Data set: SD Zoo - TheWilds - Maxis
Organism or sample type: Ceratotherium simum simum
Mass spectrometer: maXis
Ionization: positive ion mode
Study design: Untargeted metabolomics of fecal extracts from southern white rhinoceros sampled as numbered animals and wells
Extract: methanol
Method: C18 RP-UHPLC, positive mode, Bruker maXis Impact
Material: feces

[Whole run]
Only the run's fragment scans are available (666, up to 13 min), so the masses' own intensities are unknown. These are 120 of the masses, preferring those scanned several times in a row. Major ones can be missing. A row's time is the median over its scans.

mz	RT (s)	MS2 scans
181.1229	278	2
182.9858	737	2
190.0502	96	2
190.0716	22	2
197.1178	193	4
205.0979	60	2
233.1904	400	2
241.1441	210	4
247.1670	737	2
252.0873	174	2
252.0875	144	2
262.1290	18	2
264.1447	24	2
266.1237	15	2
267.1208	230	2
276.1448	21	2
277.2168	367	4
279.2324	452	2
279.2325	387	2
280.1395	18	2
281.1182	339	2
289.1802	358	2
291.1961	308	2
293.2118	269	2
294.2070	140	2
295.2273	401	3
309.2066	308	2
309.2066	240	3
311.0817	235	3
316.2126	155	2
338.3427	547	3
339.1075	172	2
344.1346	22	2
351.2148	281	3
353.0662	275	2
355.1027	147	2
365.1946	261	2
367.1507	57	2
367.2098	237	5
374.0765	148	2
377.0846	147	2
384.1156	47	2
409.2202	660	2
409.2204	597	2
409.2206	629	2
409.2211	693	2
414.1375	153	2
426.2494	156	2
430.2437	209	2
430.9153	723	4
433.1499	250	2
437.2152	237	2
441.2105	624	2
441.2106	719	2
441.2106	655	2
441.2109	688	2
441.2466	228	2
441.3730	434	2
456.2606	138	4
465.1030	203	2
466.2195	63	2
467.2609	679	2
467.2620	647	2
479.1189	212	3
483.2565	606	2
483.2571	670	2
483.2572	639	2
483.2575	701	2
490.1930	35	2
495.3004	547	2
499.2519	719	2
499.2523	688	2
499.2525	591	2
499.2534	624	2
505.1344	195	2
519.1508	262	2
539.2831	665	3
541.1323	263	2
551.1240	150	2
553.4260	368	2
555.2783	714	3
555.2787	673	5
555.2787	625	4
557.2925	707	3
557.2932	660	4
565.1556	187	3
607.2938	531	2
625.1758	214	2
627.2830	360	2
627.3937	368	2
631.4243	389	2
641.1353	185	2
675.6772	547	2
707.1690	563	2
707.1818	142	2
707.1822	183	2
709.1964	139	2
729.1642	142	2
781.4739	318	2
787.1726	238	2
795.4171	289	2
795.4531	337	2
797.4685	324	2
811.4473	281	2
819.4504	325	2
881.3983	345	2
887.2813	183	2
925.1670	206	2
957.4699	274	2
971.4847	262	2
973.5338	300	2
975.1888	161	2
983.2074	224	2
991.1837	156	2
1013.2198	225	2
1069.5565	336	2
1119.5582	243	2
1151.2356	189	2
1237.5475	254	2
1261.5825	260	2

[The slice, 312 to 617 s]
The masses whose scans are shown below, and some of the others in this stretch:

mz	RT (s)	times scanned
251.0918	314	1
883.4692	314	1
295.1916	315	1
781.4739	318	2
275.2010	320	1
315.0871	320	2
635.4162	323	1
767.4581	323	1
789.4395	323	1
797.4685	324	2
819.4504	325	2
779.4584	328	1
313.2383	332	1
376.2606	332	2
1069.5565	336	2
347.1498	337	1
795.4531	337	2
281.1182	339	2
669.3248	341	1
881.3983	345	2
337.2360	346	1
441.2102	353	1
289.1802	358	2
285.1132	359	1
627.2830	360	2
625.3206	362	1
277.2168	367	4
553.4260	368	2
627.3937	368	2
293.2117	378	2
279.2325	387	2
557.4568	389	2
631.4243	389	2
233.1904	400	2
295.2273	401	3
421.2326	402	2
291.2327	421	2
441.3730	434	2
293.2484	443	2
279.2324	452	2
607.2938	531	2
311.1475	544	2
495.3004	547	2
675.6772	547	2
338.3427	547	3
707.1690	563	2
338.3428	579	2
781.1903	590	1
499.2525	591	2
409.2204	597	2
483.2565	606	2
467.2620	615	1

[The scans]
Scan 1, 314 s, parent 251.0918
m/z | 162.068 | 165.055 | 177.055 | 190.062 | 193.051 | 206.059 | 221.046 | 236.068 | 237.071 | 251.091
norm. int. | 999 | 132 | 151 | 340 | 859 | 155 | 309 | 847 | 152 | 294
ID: Likely formula C13H14O5 ([M+H]+, ion C13H15O5+). Confidence 0.98. Likely class: Coumarins and derivatives.
Fragment ions:
251.091 C13H15O5+ (precursor)
236.068 C12H12O5+•
221.046 C11H9O5+ (C2H6 lost)
206.059 C11H10O4+•
193.051 C10H9O4+ (C3H6O lost)
177.055 C10H9O3+ (C3H6O2 lost)
165.055 C9H9O3+ (C4H6O2 lost)
162.068 C10H10O2+•

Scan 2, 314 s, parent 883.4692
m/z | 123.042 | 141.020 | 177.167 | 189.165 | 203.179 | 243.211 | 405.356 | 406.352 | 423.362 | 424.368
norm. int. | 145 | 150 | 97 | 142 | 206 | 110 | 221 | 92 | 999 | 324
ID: Tentative composition C45H71O17+.

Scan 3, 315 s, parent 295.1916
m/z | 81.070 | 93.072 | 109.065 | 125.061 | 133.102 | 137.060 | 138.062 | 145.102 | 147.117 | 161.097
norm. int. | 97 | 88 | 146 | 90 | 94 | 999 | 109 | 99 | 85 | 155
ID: Likely formula C17H26O4 ([M+H]+, ion C17H27O4+). Confidence 0.82.
Fragment ions:
161.097 C11H13O+
147.117 C11H15+
145.102 C11H13+
137.060 C8H9O2+
133.102 C10H13+
125.061 C7H9O2+
109.065 C7H9O+
81.070 C6H9+

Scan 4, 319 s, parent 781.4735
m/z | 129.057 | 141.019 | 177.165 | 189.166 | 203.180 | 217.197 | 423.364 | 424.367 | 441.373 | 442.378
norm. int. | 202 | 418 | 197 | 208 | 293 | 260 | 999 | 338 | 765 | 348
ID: Likely formula C42H68O13 ([M+H]+, ion C42H69O13+). Confidence 0.97. Likely class: Prenol lipids.
Fragment ions:
441.373 C30H49O2+
423.364 C30H47O+
217.197 C16H25+
203.180 C15H23+
189.166 C14H21+
177.165 C13H21+
141.019 C6H5O4+

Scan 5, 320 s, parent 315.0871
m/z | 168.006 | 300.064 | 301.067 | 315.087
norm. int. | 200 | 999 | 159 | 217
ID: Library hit: Pectolinarigenin; C17H14O6; [M+H]+; COc1ccc(-c2cc(=O)c3c(O)c(OC)c(O)cc3o2)cc1. Alternative with the same formula: Velutin (COc1cc(O)c2c(=O)cc(-c3ccc(O)c(OC)c3)oc2c1).
Fragment ions:
315.087 C17H15O6+ (precursor)
300.064 C16H12O6+•
168.006 C7H4O5+•

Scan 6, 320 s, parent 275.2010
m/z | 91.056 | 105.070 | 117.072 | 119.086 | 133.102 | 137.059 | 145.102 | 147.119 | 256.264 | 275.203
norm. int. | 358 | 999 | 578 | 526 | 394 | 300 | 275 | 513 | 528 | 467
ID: Ion formula C18H27O2+; adduct and structure open.

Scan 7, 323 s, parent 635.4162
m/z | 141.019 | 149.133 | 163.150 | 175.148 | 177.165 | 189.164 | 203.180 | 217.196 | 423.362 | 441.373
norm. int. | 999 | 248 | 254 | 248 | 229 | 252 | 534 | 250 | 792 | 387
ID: Likely formula C36H58O9 ([M+H]+, ion C36H59O9+). Confidence 0.88.
Ranked candidates for C36H58O9 [M+H]+:
soyasapogenol B 3-O-beta-glucuronide, CC1(C)CC(O)C2(C)CCC3(C)C(=CCC4C5(C)CCC(OC6OC(C(=O)O)C(O)C(O)C6O)C(C)(CO)C5CCC43C)C2C1, p=17%
not listed, p=83%
Fragment ions:
441.373 C30H49O2+
217.196 C16H25+
203.180 C15H23+
189.164 C14H21+
177.165 C13H21+
175.148 C13H19+
163.150 C12H19+
149.133 C11H17+
141.019 C6H5O4+

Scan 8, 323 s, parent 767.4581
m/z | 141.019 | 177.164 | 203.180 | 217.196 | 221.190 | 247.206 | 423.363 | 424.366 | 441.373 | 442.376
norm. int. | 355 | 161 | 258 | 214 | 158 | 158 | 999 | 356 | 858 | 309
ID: Likely Soyasaponin IV, CC1(C)CC(O)C2(C)CCC3(C)C(=CCC4C5(C)CCC(OC6OC(C(=O)O)C(O)C(O)C6OC6OCC(O)C(O)C6O)C(C)(CO)C5CCC43C)C2C1 or a close isomer (C41H66O13, [M+H]+). Confidence 0.85.
Ranked candidates for C41H66O13 [M+H]+:
Soyasaponin IV, CC1(C)CC(O)C2(C)CCC3(C)C(=CCC4C5(C)CCC(OC6OC(C(=O)O)C(O)C(O)C6OC6OCC(O)C(O)C6O)C(C)(CO)C5CCC43C)C2C1, p=31%
CC1(C)CC(O)C2(C)CCC3(C)C(=CCC4C5(C)CCC(OC6OC(C(=O)O)C(O)C(O)C6OC6OC(CO)C(O)C6O)C(C)(CO)C5CCC43C)C2C1, p=5%
not listed, p=64%
Fragment ions:
423.363 C30H47O+
247.206 C17H27O+
217.196 C16H25+
203.180 C15H23+
177.164 C13H21+
141.019 C6H5O4+

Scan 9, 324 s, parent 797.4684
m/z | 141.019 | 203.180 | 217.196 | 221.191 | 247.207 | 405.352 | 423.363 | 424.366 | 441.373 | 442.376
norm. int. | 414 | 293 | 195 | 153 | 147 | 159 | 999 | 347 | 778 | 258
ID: [M+H]+ of C42H68O14; a weak lead is Soyasaponin III, CC1(C)CC(O)C2(C)CCC3(C)C(=CCC4C5(C)CCC(OC6OC(C(=O)O)C(O)C(O)C6OC6OC(CO)C(O)C(O)C6O)C(C)(CO)C5CCC43C)C2C1 or something close to it. Confidence 0.69.
Fragment ions:
441.373 C30H49O2+
423.363 C30H47O+
247.207 C17H27O+
221.191 C15H25O+
217.196 C16H25+
203.180 C15H23+
141.019 C6H5O4+

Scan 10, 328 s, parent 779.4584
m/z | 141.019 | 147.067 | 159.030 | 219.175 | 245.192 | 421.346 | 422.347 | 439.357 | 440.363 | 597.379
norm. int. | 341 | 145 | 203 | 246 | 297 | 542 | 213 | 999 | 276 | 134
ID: Likely formula C42H66O13 ([M+H]+, ion C42H67O13+).

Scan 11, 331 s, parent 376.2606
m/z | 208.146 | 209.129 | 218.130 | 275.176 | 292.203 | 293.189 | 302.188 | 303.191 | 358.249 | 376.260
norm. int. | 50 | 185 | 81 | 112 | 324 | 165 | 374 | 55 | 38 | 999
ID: Likely CC(C)(C)C(=O)Nc1cc(NC(=O)C(C)(C)C)cc(NC(=O)C(C)(C)C)c1 (C21H33N3O3, [M+H]+). Confidence 0.71.
Ranked candidates for C21H33N3O3 [M+H]+:
CC(C)(C)C(=O)Nc1cc(NC(=O)C(C)(C)C)cc(NC(=O)C(C)(C)C)c1, p=71%
not listed, p=29%
Fragment ions:
376.260 C21H34N3O3+ (precursor)
302.188 C17H24N3O2+ (C4H10O lost)
293.189 C16H25N2O3+ (C5H9N lost)
292.203 C16H26N3O2+ (C5H8O lost)
275.176 C16H23N2O2+
218.130 C12H16N3O+
209.129 C11H17N2O2+
208.146 C11H18N3O+

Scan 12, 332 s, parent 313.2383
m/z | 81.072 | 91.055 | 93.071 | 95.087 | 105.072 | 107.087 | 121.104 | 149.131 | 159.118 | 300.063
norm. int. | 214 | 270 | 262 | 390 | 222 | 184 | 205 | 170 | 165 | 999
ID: Likely formula C18H32O4 ([M+H]+, ion C18H33O4+). Some main peaks are unassigned, so the spectrum may be mixed.

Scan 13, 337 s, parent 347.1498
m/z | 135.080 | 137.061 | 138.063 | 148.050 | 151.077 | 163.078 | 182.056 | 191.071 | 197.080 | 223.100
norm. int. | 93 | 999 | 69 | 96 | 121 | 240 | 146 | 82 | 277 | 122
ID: Likely formula C19H22O6 ([M+H]+, ion C19H23O6+). Confidence 0.79.
Fragment ions:
191.071 C11H11O3+
137.061 C8H9O2+
135.080 C9H11O+

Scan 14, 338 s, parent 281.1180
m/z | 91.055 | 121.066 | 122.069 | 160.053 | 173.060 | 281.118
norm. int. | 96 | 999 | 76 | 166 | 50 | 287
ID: Ion formula C18H17O3+; adduct and structure open. Confidence 0.99.
Fragment ions:
281.118 C18H17O3+ (precursor)
173.060 C11H9O2+
160.053 C10H8O2+•
121.066 C8H9O+
91.055 C7H7+

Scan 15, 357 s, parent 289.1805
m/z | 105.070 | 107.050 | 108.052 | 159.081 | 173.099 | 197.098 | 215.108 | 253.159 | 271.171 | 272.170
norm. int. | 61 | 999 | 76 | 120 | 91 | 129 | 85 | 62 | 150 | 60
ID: Ion formula C18H25O3+; adduct and structure open. Confidence 1.00.
Ranked candidates for C18H24O3 [M+H]+:
Estriol, CC12CCC3c4ccc(O)cc4CCC3C1CC(O)C2O, p=28%
CC12CCC3c4ccc(O)cc4CCC3C1(O)CCC2O, p=4%
not listed, p=68%
Fragment ions:
271.171 C18H23O2+ (H2O lost)
215.108 C14H15O2+ (C4H10O lost)
159.081 C11H11O+
107.050 C7H7O+
105.070 C8H9+

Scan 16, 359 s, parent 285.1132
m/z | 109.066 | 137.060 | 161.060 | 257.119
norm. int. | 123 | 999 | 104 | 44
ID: [M+H]+ of C17H16O4; a weak lead is 3,9-Dimethoxypterocarpan, COc1ccc2c(c1)OC1c3ccc(OC)cc3OCC21 or something close to it. Confidence 0.67.
Fragment ions:
257.119 C16H17O3+ (CO lost)
161.060 C10H9O2+
137.060 C8H9O2+
109.066 C7H9O+

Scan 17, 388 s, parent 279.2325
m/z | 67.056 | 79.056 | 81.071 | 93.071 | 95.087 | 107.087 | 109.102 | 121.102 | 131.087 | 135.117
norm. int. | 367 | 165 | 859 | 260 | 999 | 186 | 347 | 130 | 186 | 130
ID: Ion formula C18H31O2+; adduct and structure open. Confidence 1.00. Likely class: Fatty Acyls.
Fragment ions:
135.117 C10H15+
131.087 C10H11+
121.102 C9H13+
109.102 C8H13+
107.087 C8H11+
95.087 C7H11+
81.071 C6H9+

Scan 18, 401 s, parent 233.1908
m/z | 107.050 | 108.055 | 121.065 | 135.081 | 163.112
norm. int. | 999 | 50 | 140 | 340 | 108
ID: Ion formula C16H25O+; adduct and structure open. Confidence 1.00.
Fragment ions:
163.112 C11H15O+ (C5H10 lost)
135.081 C9H11O+ (C7H14 lost)
121.065 C8H9O+
107.050 C7H7O+

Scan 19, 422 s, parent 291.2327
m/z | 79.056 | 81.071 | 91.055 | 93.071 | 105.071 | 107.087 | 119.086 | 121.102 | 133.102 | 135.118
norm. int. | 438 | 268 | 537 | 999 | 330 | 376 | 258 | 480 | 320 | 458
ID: Ion formula C19H31O2+; adduct and structure open. Confidence 1.00.
Fragment ions:
135.118 C10H15+
133.102 C10H13+
121.102 C9H13+
119.086 C9H11+
107.087 C8H11+
105.071 C8H9+
93.071 C7H9+
91.055 C7H7+
81.071 C6H9+

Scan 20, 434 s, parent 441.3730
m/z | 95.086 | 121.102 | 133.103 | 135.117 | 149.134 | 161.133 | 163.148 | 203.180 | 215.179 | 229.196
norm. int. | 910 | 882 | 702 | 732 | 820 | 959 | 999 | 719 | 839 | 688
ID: Ion formula C30H49O2+; adduct and structure open. Confidence 1.00. Likely class: Prenol lipids.
Fragment ions:
229.196 C17H25+
203.180 C15H23+
163.148 C12H19+
161.133 C12H17+
149.134 C11H17+
135.117 C10H15+
133.103 C10H13+
121.102 C9H13+
95.086 C7H11+

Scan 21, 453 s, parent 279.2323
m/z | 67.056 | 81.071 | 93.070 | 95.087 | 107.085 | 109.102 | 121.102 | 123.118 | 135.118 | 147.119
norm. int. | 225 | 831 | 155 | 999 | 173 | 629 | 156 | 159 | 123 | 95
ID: Ion formula C18H31O2+; adduct and structure open. Confidence 1.00.
Fragment ions:
135.118 C10H15+
123.118 C9H15+
121.102 C9H13+
109.102 C8H13+
107.085 C8H11+
95.087 C7H11+
93.070 C7H9+
81.071 C6H9+

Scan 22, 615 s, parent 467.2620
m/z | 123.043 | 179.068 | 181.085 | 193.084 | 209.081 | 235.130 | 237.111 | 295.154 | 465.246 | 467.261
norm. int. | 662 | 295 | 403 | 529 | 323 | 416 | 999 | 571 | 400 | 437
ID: Ion C21H35N6O6+; neutral C21H34N6O6, RDBE 8; structure open.
Fragment ions:
467.261 C21H35N6O6+ (precursor)
237.111 C9H13N6O2+
235.130 C9H19N2O5+
209.081 C11H13O4+
193.084 C7H9N6O+
181.085 C6H9N6O+

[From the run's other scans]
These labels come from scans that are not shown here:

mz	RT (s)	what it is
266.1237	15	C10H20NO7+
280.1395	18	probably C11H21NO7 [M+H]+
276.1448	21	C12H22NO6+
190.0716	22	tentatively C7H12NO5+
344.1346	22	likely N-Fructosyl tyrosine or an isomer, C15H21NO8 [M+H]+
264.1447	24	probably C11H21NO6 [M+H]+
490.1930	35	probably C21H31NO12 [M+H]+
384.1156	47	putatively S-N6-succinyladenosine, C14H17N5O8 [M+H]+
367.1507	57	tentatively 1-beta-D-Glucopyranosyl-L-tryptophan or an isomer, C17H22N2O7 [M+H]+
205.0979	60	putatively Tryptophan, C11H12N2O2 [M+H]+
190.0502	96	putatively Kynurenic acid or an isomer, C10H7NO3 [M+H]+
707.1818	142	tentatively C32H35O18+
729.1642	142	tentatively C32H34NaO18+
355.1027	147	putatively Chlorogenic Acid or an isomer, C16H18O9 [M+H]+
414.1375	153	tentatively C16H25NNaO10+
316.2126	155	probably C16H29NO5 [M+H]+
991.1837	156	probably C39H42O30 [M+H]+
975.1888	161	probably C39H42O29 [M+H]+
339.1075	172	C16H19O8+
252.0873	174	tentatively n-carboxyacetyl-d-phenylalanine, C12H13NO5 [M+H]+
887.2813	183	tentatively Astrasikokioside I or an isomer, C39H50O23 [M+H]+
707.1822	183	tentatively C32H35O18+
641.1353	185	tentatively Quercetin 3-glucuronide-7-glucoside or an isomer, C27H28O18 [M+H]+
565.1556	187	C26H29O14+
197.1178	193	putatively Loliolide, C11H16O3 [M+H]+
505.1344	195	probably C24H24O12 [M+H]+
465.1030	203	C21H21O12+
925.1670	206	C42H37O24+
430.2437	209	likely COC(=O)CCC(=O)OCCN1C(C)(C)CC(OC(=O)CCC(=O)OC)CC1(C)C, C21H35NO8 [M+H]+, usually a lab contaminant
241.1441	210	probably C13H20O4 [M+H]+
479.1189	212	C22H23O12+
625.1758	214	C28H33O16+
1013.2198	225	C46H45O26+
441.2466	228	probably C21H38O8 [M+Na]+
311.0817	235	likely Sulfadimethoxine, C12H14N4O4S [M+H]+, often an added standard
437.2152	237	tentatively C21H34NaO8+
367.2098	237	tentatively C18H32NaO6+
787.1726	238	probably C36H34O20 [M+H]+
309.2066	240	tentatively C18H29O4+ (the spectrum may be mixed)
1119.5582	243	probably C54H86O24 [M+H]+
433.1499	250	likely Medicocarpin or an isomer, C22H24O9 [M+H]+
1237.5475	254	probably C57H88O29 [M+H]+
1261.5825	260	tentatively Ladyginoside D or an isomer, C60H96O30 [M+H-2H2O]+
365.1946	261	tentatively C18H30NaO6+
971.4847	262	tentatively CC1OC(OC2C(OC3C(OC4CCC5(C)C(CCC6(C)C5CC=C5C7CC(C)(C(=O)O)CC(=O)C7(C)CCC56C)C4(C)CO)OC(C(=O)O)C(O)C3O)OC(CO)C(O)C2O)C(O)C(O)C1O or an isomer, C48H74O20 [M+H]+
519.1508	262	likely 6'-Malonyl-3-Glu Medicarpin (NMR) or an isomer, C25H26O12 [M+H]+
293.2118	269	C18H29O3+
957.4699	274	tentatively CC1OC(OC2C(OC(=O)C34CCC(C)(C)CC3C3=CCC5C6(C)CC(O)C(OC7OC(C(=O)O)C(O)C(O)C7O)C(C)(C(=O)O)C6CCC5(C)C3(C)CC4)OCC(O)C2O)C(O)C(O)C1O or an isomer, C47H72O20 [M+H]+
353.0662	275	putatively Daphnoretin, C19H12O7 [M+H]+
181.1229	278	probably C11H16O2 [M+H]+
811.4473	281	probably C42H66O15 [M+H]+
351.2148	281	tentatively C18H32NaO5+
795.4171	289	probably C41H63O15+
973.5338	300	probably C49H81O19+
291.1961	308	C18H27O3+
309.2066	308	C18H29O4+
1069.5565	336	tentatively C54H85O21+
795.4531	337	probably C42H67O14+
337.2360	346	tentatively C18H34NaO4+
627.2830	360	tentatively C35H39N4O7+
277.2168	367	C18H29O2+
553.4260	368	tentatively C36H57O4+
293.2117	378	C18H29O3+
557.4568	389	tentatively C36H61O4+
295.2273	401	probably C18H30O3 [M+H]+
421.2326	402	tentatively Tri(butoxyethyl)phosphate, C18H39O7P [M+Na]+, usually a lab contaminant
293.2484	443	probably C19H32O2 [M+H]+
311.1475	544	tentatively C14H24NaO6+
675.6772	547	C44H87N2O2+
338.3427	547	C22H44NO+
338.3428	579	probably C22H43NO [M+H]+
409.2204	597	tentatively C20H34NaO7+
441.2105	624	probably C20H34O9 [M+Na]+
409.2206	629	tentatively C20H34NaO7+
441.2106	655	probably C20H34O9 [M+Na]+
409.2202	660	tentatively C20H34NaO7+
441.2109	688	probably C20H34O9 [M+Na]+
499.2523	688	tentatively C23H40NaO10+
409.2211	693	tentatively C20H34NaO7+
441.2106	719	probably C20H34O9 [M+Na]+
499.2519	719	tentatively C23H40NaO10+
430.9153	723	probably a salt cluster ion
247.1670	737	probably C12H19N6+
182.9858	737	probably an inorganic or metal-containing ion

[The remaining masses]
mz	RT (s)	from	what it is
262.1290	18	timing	probably [M+H-H2O]+ of the molecule that gives 280.1395 (C11H21NO7)
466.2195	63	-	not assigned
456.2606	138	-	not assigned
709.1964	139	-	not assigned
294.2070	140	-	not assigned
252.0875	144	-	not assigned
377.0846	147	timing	probably [M+Na]+ of the molecule that gives 355.1027 (putatively Chlorogenic Acid or an isomer)
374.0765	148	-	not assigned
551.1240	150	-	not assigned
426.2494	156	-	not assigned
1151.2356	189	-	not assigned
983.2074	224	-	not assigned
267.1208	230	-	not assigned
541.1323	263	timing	probably [M+Na]+ of the molecule that gives 519.1508 (likely 6'-Malonyl-3-Glu Medicarpin (NMR) or an isomer)
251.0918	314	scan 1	probably C13H14O5 [M+H]+
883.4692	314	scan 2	tentatively C45H71O17+
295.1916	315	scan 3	probably C17H26O4 [M+H]+
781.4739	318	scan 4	probably C42H68O13 [M+H]+
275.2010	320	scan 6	probably C18H27O2+
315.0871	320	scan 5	putatively Pectolinarigenin or an isomer, C17H14O6 [M+H]+
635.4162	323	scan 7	probably C36H58O9 [M+H]+
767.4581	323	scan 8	likely Soyasaponin IV or an isomer, C41H66O13 [M+H]+
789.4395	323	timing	probably [M+Na]+ of the molecule that gives 767.4581 (likely Soyasaponin IV or an isomer)
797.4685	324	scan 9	tentatively Soyasaponin III or an isomer, C42H68O14 [M+H]+
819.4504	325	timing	probably [M+Na]+ of the molecule that gives 797.4685 (tentatively Soyasaponin III or an isomer)
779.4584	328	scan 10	probably C42H66O13 [M+H]+
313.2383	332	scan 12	probably C18H32O4 [M+H]+ (the spectrum may be mixed)
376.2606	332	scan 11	likely CC(C)(C)C(=O)Nc1cc(NC(=O)C(C)(C)C)cc(NC(=O)C(C)(C)C)c1, C21H33N3O3 [M+H]+, usually a lab contaminant
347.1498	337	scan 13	probably C19H22O6 [M+H]+
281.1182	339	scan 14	C18H17O3+
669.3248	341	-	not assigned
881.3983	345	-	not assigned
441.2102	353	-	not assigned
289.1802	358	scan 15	C18H25O3+
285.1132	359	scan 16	tentatively 3,9-Dimethoxypterocarpan or an isomer, C17H16O4 [M+H]+
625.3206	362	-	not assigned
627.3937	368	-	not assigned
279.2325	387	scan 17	C18H31O2+
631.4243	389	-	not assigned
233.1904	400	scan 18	C16H25O+
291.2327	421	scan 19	C19H31O2+
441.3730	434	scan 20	C30H49O2+
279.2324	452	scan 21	C18H31O2+
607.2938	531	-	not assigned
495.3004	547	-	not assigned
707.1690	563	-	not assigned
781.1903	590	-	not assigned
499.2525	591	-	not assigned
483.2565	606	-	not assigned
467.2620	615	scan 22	C21H35N6O6+
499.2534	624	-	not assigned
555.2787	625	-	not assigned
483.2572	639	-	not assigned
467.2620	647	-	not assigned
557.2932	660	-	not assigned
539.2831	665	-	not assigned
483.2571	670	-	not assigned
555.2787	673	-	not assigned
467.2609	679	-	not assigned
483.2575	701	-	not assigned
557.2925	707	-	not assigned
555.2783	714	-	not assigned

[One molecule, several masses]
- At 18 s, 2 masses probably come from one molecule, C11H21NO7: 280.1395 [M+H]+ and 262.1290 [M+H-H2O]+.
- At 147 s, 2 masses probably come from one molecule, putatively Chlorogenic Acid or an isomer (C16H18O9): 355.1027 [M+H]+ and 377.0846 [M+Na]+.
- At 262 s, 2 masses probably come from one molecule, likely 6'-Malonyl-3-Glu Medicarpin (NMR) or an isomer (C25H26O12): 519.1508 [M+H]+ and 541.1323 [M+Na]+.
- At 323 s, 2 masses probably come from one molecule, likely Soyasaponin IV or an isomer (C41H66O13): 767.4581 [M+H]+ and 789.4395 [M+Na]+.
- At 324 s, 2 masses probably come from one molecule, tentatively Soyasaponin III or an isomer (C42H68O14): 797.4685 [M+H]+ and 819.4504 [M+Na]+.